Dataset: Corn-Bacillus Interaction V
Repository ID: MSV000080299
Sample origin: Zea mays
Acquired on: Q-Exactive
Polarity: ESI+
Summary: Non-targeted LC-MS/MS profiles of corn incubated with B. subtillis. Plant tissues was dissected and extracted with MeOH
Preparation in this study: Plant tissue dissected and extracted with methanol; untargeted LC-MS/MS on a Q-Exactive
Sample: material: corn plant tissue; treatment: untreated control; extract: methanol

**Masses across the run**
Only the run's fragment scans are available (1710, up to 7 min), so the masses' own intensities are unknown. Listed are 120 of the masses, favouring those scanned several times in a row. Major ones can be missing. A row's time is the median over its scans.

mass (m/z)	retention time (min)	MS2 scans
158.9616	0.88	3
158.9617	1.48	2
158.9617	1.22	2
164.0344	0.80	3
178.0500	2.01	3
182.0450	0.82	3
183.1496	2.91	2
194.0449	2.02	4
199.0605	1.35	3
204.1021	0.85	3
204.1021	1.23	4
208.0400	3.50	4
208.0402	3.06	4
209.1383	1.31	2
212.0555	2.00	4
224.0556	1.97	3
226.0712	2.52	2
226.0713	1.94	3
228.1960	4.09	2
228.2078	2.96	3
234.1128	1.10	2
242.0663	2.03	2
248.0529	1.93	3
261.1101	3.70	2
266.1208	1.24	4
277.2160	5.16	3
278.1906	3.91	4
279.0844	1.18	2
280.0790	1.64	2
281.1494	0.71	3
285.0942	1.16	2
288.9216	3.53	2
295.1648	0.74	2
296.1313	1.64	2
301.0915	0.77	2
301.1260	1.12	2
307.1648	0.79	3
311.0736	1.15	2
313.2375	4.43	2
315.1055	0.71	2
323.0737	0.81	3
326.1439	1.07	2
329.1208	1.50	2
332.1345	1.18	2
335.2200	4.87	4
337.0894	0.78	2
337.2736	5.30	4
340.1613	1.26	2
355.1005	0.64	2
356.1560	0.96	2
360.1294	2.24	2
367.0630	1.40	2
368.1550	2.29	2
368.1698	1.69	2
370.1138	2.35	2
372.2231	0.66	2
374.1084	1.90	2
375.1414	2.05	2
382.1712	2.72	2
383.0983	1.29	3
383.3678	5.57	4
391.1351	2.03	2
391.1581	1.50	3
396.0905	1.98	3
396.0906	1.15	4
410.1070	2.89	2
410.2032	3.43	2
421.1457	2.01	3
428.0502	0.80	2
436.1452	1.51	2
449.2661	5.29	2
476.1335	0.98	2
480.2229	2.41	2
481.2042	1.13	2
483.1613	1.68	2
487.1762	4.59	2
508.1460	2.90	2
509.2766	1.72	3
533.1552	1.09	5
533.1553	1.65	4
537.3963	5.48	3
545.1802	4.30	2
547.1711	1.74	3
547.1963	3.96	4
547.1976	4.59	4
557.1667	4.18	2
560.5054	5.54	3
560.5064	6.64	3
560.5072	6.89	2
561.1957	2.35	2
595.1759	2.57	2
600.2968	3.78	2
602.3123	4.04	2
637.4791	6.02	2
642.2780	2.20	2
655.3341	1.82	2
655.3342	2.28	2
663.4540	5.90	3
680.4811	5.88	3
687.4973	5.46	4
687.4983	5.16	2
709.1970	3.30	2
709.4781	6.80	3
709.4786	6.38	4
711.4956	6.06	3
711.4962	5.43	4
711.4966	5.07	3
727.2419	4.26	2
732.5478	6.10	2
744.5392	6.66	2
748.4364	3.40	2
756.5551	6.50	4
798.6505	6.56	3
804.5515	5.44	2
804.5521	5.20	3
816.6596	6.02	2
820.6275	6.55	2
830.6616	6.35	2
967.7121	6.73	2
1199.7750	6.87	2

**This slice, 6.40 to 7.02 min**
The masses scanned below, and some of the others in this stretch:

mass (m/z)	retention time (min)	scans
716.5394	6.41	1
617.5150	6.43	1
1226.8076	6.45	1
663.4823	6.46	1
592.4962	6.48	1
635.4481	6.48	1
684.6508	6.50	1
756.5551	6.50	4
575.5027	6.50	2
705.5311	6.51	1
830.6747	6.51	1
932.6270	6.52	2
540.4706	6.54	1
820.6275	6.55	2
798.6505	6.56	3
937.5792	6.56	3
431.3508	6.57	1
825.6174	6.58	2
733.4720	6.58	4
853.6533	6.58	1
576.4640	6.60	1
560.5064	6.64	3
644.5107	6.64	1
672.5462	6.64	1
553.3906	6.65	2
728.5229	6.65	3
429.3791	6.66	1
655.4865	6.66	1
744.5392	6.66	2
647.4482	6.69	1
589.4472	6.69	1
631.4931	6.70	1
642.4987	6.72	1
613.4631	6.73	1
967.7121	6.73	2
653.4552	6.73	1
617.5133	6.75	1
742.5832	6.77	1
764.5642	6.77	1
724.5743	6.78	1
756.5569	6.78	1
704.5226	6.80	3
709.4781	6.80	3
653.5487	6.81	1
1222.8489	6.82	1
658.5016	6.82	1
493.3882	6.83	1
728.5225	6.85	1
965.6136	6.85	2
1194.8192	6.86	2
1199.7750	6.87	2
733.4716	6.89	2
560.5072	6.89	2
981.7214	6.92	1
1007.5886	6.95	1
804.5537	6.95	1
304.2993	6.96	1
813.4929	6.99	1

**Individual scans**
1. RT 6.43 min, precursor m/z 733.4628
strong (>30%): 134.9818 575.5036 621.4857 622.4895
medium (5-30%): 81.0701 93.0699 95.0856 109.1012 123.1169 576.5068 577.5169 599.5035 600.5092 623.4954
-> Small ions: 123.1169 C9H15+, 109.1012 C8H13+, 95.0856 C7H11+, 93.0699 C7H9+, 81.0701 C6H9+.

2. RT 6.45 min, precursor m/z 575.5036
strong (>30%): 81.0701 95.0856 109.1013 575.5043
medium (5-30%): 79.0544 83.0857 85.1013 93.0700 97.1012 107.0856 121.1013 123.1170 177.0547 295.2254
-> Ion formula probably C37H67O4+. The call may need more than this one scan.
Annotated peaks:
  79.0544: C6H7+
  81.0701: C6H9+
  83.0857: C6H11+
  85.1013: C6H13+
  93.0700: C7H9+
  95.0856: C7H11+
  97.1012: C7H13+
  107.0856: C8H11+
  109.1013: C8H13+
  121.1013: C9H13+
  123.1170: C9H15+
  177.0547: C10H9O3+
  575.5043: C37H67O4+ (precursor)

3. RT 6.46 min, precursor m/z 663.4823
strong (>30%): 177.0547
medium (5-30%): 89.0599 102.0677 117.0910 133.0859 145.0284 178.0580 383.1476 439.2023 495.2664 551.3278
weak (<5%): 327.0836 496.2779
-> Ion C39H67O8+, likely [M+H]+ of C39H66O8; structure open. Class: Cinnamic acids and derivatives. This scan alone may not settle the call.
Candidates for C39H66O8 [M+H]+, with the chance of each:
  42% COc1cc(C=CC(=O)OCCCCCCCCCCCCCCCCCCCCCCCCCC(=O)OCC(O)CO)ccc1O
  58% other
Annotated peaks:
  117.0910: C6H13O2+
  145.0284: C9H5O2+
  177.0547: C10H9O3+

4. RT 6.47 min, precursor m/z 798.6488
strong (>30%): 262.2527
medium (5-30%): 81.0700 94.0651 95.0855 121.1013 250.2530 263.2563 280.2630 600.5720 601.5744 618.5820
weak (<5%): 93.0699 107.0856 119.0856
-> Tentatively the lipid HexCer 40:2;O3 (C46H87NO9, [M+H]+).
Annotated peaks:
  81.0700: C6H9+
  93.0699: C7H9+
  94.0651: C6H8N+
  95.0855: C7H11+
  107.0856: C8H11+
  119.0856: C9H11+
  121.1013: C9H13+
  250.2530: C17H32N+
  262.2527: C18H32N+
  280.2630: C18H34NO+
  600.5720: C40H74NO2+
  601.5744: C37H77O5+
  618.5820: C40H76NO3+

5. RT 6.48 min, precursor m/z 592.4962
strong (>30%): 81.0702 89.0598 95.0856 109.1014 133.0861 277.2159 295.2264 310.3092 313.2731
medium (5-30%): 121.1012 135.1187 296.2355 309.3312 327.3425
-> Ion C36H66NO5+, likely [M+NH4]+ of C36H62O5; structure open. This scan alone may not settle the call.
Annotated peaks:
  81.0702: C6H9+
  95.0856: C7H11+
  109.1014: C8H13+
  121.1012: C9H13+
  277.2159: C18H29O2+
  295.2264: C18H31O3+
  313.2731: C19H37O3+

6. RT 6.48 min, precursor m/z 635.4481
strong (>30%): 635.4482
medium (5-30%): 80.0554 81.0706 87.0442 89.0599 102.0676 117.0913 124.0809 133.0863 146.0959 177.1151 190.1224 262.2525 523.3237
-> Ion C35H64NaO8+, likely [M+Na]+ of C35H64O8; structure open. This scan alone may not settle the call.
Annotated peaks:
  81.0706: C6H9+
  87.0442: C4H7O2+
  117.0913: C6H13O2+
  523.3237: C27H48NaO8+
  635.4482: C35H64NaO8+ (precursor)

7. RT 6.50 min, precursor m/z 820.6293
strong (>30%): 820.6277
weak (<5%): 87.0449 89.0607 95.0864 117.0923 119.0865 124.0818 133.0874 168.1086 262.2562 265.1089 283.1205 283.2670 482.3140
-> Ion formula probably C46H87NNaO9+.

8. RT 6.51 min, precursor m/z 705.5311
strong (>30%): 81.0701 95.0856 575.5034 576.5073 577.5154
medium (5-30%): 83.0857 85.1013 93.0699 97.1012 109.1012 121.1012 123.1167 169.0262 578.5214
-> Small ions: 123.1167 C9H15+, 121.1012 C9H13+, 109.1012 C8H13+, 97.1012 C7H13+, 95.0856 C7H11+, 93.0699 C7H9+, 85.1013 C6H13+, 83.0857 C6H11+, 81.0701 C6H9+.

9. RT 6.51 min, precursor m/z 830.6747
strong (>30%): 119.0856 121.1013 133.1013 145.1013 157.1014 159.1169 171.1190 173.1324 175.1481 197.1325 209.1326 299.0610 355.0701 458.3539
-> Small ions: 173.1324 C13H17+, 159.1169 C12H15+, 157.1014 C12H13+, 145.1013 C11H13+, 133.1013 C10H13+, 121.1013 C9H13+, 119.0856 C9H11+.

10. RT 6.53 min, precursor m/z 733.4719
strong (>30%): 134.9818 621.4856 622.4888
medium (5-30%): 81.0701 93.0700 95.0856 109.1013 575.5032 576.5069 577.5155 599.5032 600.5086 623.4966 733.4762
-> Small ions: 109.1013 C8H13+, 95.0856 C7H11+, 93.0700 C7H9+, 81.0701 C6H9+.

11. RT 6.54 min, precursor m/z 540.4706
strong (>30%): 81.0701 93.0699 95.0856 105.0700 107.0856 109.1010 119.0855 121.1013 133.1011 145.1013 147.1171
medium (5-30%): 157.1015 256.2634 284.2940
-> Small ions: 157.1015 C12H13+, 147.1171 C11H15+, 145.1013 C11H13+, 133.1011 C10H13+, 121.1013 C9H13+, 119.0855 C9H11+, 109.1010 C8H13+, 107.0856 C8H11+, 105.0700 C8H9+, 95.0856 C7H11+, 93.0699 C7H9+, 81.0701 C6H9+.

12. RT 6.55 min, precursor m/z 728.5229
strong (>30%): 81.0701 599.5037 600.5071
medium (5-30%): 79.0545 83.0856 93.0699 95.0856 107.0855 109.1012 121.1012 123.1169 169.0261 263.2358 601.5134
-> Ion formula probably C40H75NO8P+.
Annotated peaks:
  79.0545: C6H7+
  81.0701: C6H9+
  83.0856: C6H11+
  93.0699: C7H9+
  95.0856: C7H11+
  107.0855: C8H11+
  109.1012: C8H13+
  121.1012: C9H13+
  123.1169: C9H15+
  169.0261: C4H10O5P+
  599.5037: C39H67O4+

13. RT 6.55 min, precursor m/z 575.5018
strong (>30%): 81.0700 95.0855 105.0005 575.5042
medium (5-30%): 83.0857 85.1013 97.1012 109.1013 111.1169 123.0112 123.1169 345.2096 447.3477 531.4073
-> Small ions: 123.1169 C9H15+, 111.1169 C8H15+, 109.1013 C8H13+, 97.1012 C7H13+, 95.0855 C7H11+, 85.1013 C6H13+, 83.0857 C6H11+, 81.0700 C6H9+.

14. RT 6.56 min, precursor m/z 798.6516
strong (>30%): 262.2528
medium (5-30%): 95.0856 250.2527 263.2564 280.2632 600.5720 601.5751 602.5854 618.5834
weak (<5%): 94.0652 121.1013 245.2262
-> Tentatively the lipid HexCer 40:2;O3 (C46H87NO9, [M+H]+).
Annotated peaks:
  94.0652: C6H8N+
  95.0856: C7H11+
  121.1013: C9H13+
  245.2262: C18H29+
  250.2527: C17H32N+
  262.2528: C18H32N+
  280.2632: C18H34NO+
  600.5720: C40H74NO2+
  601.5751: C37H77O5+
  602.5854: C40H76NO2+
  618.5834: C40H76NO3+

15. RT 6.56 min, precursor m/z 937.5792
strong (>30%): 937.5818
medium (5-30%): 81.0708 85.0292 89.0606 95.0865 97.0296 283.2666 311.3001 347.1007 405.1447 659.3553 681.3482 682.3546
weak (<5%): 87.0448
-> Ion formula probably C49H87NaO13P+. This scan alone may not settle the call.
Annotated peaks:
  81.0708: C6H9+
  85.0292: C4H5O2+
  87.0448: C4H7O2+
  95.0865: C7H11+
  347.1007: C16H21NaO5P+
  937.5818: C49H87NaO13P+ (precursor)

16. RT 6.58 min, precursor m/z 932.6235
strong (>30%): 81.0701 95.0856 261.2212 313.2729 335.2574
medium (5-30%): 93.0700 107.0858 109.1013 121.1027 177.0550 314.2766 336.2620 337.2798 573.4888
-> Tentatively the lipid PI 40:4 (C49H87O13P, [M+NH4]+). This ion alone may not settle the call.
Annotated peaks:
  81.0701: C6H9+
  93.0700: C7H9+
  95.0856: C7H11+
  107.0858: C8H11+
  109.1013: C8H13+
  177.0550: C10H9O3+
  261.2212: C18H29O+
  313.2729: C19H37O3+
  335.2574: C21H35O3+
  573.4888: C37H65O4+

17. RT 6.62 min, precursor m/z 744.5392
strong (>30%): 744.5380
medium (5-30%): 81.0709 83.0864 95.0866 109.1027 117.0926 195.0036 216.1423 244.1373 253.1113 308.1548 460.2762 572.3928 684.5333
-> Small ions: 83.0864 C6H11+.

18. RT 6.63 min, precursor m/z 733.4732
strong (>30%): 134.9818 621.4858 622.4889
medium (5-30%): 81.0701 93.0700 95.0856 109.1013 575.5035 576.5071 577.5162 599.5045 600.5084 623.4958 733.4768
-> Small ions: 109.1013 C8H13+, 95.0856 C7H11+, 93.0700 C7H9+, 81.0701 C6H9+.

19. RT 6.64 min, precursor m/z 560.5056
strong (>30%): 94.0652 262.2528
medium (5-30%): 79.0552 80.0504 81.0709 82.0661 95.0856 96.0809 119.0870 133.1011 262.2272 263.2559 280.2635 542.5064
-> Ion C36H66NO3+, likely [M+H]+ of C36H65NO3; structure open. This scan alone may not settle the call.
Annotated peaks:
  79.0552: C6H7+
  80.0504: C5H6N+
  81.0709: C6H9+
  82.0661: C5H8N+
  94.0652: C6H8N+
  95.0856: C7H11+
  96.0809: C6H10N+
  133.1011: C10H13+
  262.2528: C18H32N+
  280.2635: C18H34NO+

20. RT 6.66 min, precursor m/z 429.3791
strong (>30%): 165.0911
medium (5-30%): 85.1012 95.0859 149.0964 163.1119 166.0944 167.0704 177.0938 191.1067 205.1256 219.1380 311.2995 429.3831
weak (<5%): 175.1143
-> Small ions: 163.1119 C11H15O+, 149.0964 C10H13O+, 95.0859 C7H11+, 85.1012 C6H13+.

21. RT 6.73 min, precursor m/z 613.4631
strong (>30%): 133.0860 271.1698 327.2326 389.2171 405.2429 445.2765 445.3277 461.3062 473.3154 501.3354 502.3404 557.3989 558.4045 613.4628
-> Neutral losses: C4H8 to 557.3989. Small ions: 133.0860 C6H13O3+.

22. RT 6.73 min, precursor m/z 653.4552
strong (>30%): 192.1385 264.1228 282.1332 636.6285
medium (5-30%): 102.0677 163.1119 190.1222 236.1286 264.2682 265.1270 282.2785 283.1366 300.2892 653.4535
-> Small ions: 163.1119 C11H15O+.

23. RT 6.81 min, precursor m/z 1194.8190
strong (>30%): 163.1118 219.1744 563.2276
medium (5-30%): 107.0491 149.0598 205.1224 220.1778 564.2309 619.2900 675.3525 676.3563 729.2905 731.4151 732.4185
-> Likely Antioxidant 1010, CC(C)(C)c1cc(CCC(=O)OCC(COC(=O)CCc2cc(C(C)(C)C)c(O)c(C(C)(C)C)c2)(COC(=O)CCc2cc(C(C)(C)C)c(O)c(C(C)(C)C)c2)COC(=O)CCc2cc(C(C)(C)C)c(O)c(C(C)(C)C)c2)cc(C(C)(C)C)c1O (C73H108O12, [M+NH4]+).
Candidates for C73H108O12 [M+NH4]+, with the chance of each:
  84% Antioxidant 1010, CC(C)(C)c1cc(CCC(=O)OCC(COC(=O)CCc2cc(C(C)(C)C)c(O)c(C(C)(C)C)c2)(COC(=O)CCc2cc(C(C)(C)C)c(O)c(C(C)(C)C)c2)COC(=O)CCc2cc(C(C)(C)C)c(O)c(C(C)(C)C)c2)cc(C(C)(C)C)c1O
  16% other
Annotated peaks:
  107.0491: C7H7O+ hydroxybenzyl
  149.0598: C9H9O2+
  163.1118: C11H15O+
  205.1224: C13H17O2+
  219.1744: C15H23O+
  675.3525: C40H51O9+
  729.2905: C41H45O12+
  731.4151: C44H59O9+

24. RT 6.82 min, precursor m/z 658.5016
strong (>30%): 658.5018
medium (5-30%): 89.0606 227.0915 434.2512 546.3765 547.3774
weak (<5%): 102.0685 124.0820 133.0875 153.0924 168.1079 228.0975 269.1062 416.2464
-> No confident match or formula.

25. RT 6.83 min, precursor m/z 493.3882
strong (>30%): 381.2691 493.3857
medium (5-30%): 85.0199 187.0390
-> Ion formula probably C28H54NaO5+. This scan alone may not settle the call.

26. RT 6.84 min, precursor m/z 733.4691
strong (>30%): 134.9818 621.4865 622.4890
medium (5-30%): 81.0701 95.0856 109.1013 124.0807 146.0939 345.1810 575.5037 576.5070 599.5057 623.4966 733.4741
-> Small ions: 109.1013 C8H13+, 95.0856 C7H11+, 81.0701 C6H9+.

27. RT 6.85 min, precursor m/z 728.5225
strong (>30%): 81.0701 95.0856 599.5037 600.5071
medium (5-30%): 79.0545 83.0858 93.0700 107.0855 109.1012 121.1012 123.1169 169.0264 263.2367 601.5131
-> Likely CCCCCC=CCC=CCCCCCCCC(=O)OCC(COP(=O)(O)OC)OC(=O)CCCCCCCC=CCC=CCCCCC or a close isomer (C40H71O8P, [M+NH4]+).
Annotated peaks:
  79.0545: C6H7+
  81.0701: C6H9+
  83.0858: C6H11+
  93.0700: C7H9+
  95.0856: C7H11+
  107.0855: C8H11+
  109.1012: C8H13+
  121.1012: C9H13+
  123.1169: C9H15+
  169.0264: C4H10O5P+
  263.2367: C18H31O+
  599.5037: C39H67O4+

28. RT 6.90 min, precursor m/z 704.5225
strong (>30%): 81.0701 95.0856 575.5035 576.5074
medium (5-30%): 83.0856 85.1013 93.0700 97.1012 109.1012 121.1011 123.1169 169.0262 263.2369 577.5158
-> [M+NH4]+ of C38H71O8P; a weak lead is CCCCC=CCC=CCCCCCCCC(=O)OC(COC(=O)CCCCCCCCCCCCCCCC)COP(=O)(O)OC or something close to it. Class: Glycerophospholipids.
Annotated peaks:
  81.0701: C6H9+
  83.0856: C6H11+
  85.1013: C6H13+
  93.0700: C7H9+
  95.0856: C7H11+
  97.1012: C7H13+
  109.1012: C8H13+
  121.1011: C9H13+
  123.1169: C9H15+
  169.0262: C4H10O5P+
  263.2369: C18H31O+
  575.5035: C37H67O4+

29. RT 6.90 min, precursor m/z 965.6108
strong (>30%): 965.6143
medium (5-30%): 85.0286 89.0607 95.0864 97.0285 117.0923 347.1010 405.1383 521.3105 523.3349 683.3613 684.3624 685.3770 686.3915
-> Ion formula probably C51H91NaO13P+. This scan alone may not settle the call.
Annotated peaks:
  85.0286: C4H5O2+
  95.0864: C7H11+
  97.0285: C5H5O2+
  347.1010: C16H21NaO5P+
  965.6143: C51H91NaO13P+ (precursor)

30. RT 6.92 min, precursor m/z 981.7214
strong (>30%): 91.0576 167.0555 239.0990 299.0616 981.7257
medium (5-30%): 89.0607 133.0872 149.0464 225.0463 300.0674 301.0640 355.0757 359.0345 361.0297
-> No annotation.

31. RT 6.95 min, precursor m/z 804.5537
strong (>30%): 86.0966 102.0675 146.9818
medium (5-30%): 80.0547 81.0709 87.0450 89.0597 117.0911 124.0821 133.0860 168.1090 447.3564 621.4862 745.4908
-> Tentatively the lipid PC 36:4 (C44H80NO8P, [M+Na]+). This scan alone may not settle the call.
Annotated peaks:
  81.0709: C6H9+
  86.0966: C5H12N+
  87.0450: C4H7O2+
  117.0911: C6H13O2+
  146.9818: C2H5NaO4P+

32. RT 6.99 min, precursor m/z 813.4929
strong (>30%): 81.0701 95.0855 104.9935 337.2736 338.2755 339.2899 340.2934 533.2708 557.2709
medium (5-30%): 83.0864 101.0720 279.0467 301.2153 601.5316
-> Small ions: 95.0855 C7H11+, 81.0701 C6H9+.

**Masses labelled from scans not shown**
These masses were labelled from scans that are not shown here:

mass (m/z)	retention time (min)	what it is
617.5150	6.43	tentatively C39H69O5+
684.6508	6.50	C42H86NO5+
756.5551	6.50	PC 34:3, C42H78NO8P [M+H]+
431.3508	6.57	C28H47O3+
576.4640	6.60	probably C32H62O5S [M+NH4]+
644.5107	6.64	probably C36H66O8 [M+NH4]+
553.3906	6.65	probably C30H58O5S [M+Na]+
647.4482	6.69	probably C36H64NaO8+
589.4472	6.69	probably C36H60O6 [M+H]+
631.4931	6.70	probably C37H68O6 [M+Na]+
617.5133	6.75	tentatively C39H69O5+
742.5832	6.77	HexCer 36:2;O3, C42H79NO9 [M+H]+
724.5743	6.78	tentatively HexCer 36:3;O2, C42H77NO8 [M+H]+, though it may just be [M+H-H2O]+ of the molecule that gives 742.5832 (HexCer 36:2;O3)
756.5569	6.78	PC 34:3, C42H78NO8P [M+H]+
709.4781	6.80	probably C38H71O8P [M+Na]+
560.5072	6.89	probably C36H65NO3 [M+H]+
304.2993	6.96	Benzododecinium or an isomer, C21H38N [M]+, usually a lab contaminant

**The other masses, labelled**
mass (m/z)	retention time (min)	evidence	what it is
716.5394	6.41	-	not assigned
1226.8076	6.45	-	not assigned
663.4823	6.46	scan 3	probably C39H66O8 [M+H]+
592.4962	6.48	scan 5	probably C36H62O5 [M+NH4]+
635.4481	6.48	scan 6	probably C35H64O8 [M+Na]+
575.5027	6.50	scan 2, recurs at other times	tentatively C37H67O4+ (perhaps background, or a peak's tail)
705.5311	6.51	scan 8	not assigned
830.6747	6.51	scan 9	not assigned
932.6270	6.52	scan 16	tentatively PI 40:4, C49H87O13P [M+NH4]+
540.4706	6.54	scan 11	not assigned
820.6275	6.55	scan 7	tentatively C46H87NNaO9+
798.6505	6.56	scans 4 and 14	tentatively HexCer 40:2;O3, C46H87NO9 [M+H]+
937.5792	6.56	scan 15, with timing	probably [M+Na]+ of the molecule that gives 932.6270 (tentatively PI 40:4)
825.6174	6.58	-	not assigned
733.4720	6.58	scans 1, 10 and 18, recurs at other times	not assigned (perhaps background, or a peak's tail)
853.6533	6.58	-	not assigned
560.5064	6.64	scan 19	probably C36H65NO3 [M+H]+
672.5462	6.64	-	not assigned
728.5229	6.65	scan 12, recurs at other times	tentatively C40H75NO8P+ (perhaps background, or a peak's tail)
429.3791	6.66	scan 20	not assigned
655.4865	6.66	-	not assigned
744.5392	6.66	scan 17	not assigned
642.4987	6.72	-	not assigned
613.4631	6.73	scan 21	not assigned
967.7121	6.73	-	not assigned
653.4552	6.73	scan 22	not assigned
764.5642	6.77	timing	probably [M+Na]+ of the molecule that gives 742.5832 (HexCer 36:2;O3)
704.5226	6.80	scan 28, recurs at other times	tentatively CCCCC=CCC=CCCCCCCCC(=O)OC(COC(=O)CCCCCCCCCCCCCCCC)COP(=O)(O)OC or an isomer, C38H71O8P [M+NH4]+ (perhaps background, or a peak's tail)
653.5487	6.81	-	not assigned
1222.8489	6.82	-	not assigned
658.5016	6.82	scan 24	not assigned
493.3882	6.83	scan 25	tentatively C28H54NaO5+
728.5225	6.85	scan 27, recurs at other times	likely CCCCCC=CCC=CCCCCCCCC(=O)OCC(COP(=O)(O)OC)OC(=O)CCCCCCCC=CCC=CCCCCC or an isomer, C40H71O8P [M+NH4]+ (perhaps background, or a peak's tail)
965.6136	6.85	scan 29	tentatively C51H91NaO13P+
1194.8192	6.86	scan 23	likely Antioxidant 1010, C73H108O12 [M+NH4]+, usually a lab contaminant
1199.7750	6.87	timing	probably [M+Na]+ of the molecule that gives 1194.8192 (likely Antioxidant 1010), usually a lab contaminant
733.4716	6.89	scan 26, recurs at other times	not assigned (perhaps background, or a peak's tail)
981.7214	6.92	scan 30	not assigned
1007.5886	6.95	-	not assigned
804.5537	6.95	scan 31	tentatively PC 36:4, C44H80NO8P [M+Na]+
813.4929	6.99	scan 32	not assigned

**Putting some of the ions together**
- At 6.52 min, 2 masses probably come from one molecule, tentatively PI 40:4 (C49H87O13P): 932.6270 [M+NH4]+ and 937.5792 [M+Na]+.
- At 6.77 min, 2 masses probably come from one molecule, HexCer 36:2;O3 (C42H79NO9): 742.5832 [M+H]+ and 764.5642 [M+Na]+.
- At 6.86 min, 2 masses probably come from one molecule, likely Antioxidant 1010 (C73H108O12), usually a lab contaminant: 1194.8192 [M+NH4]+ and 1199.7750 [M+Na]+.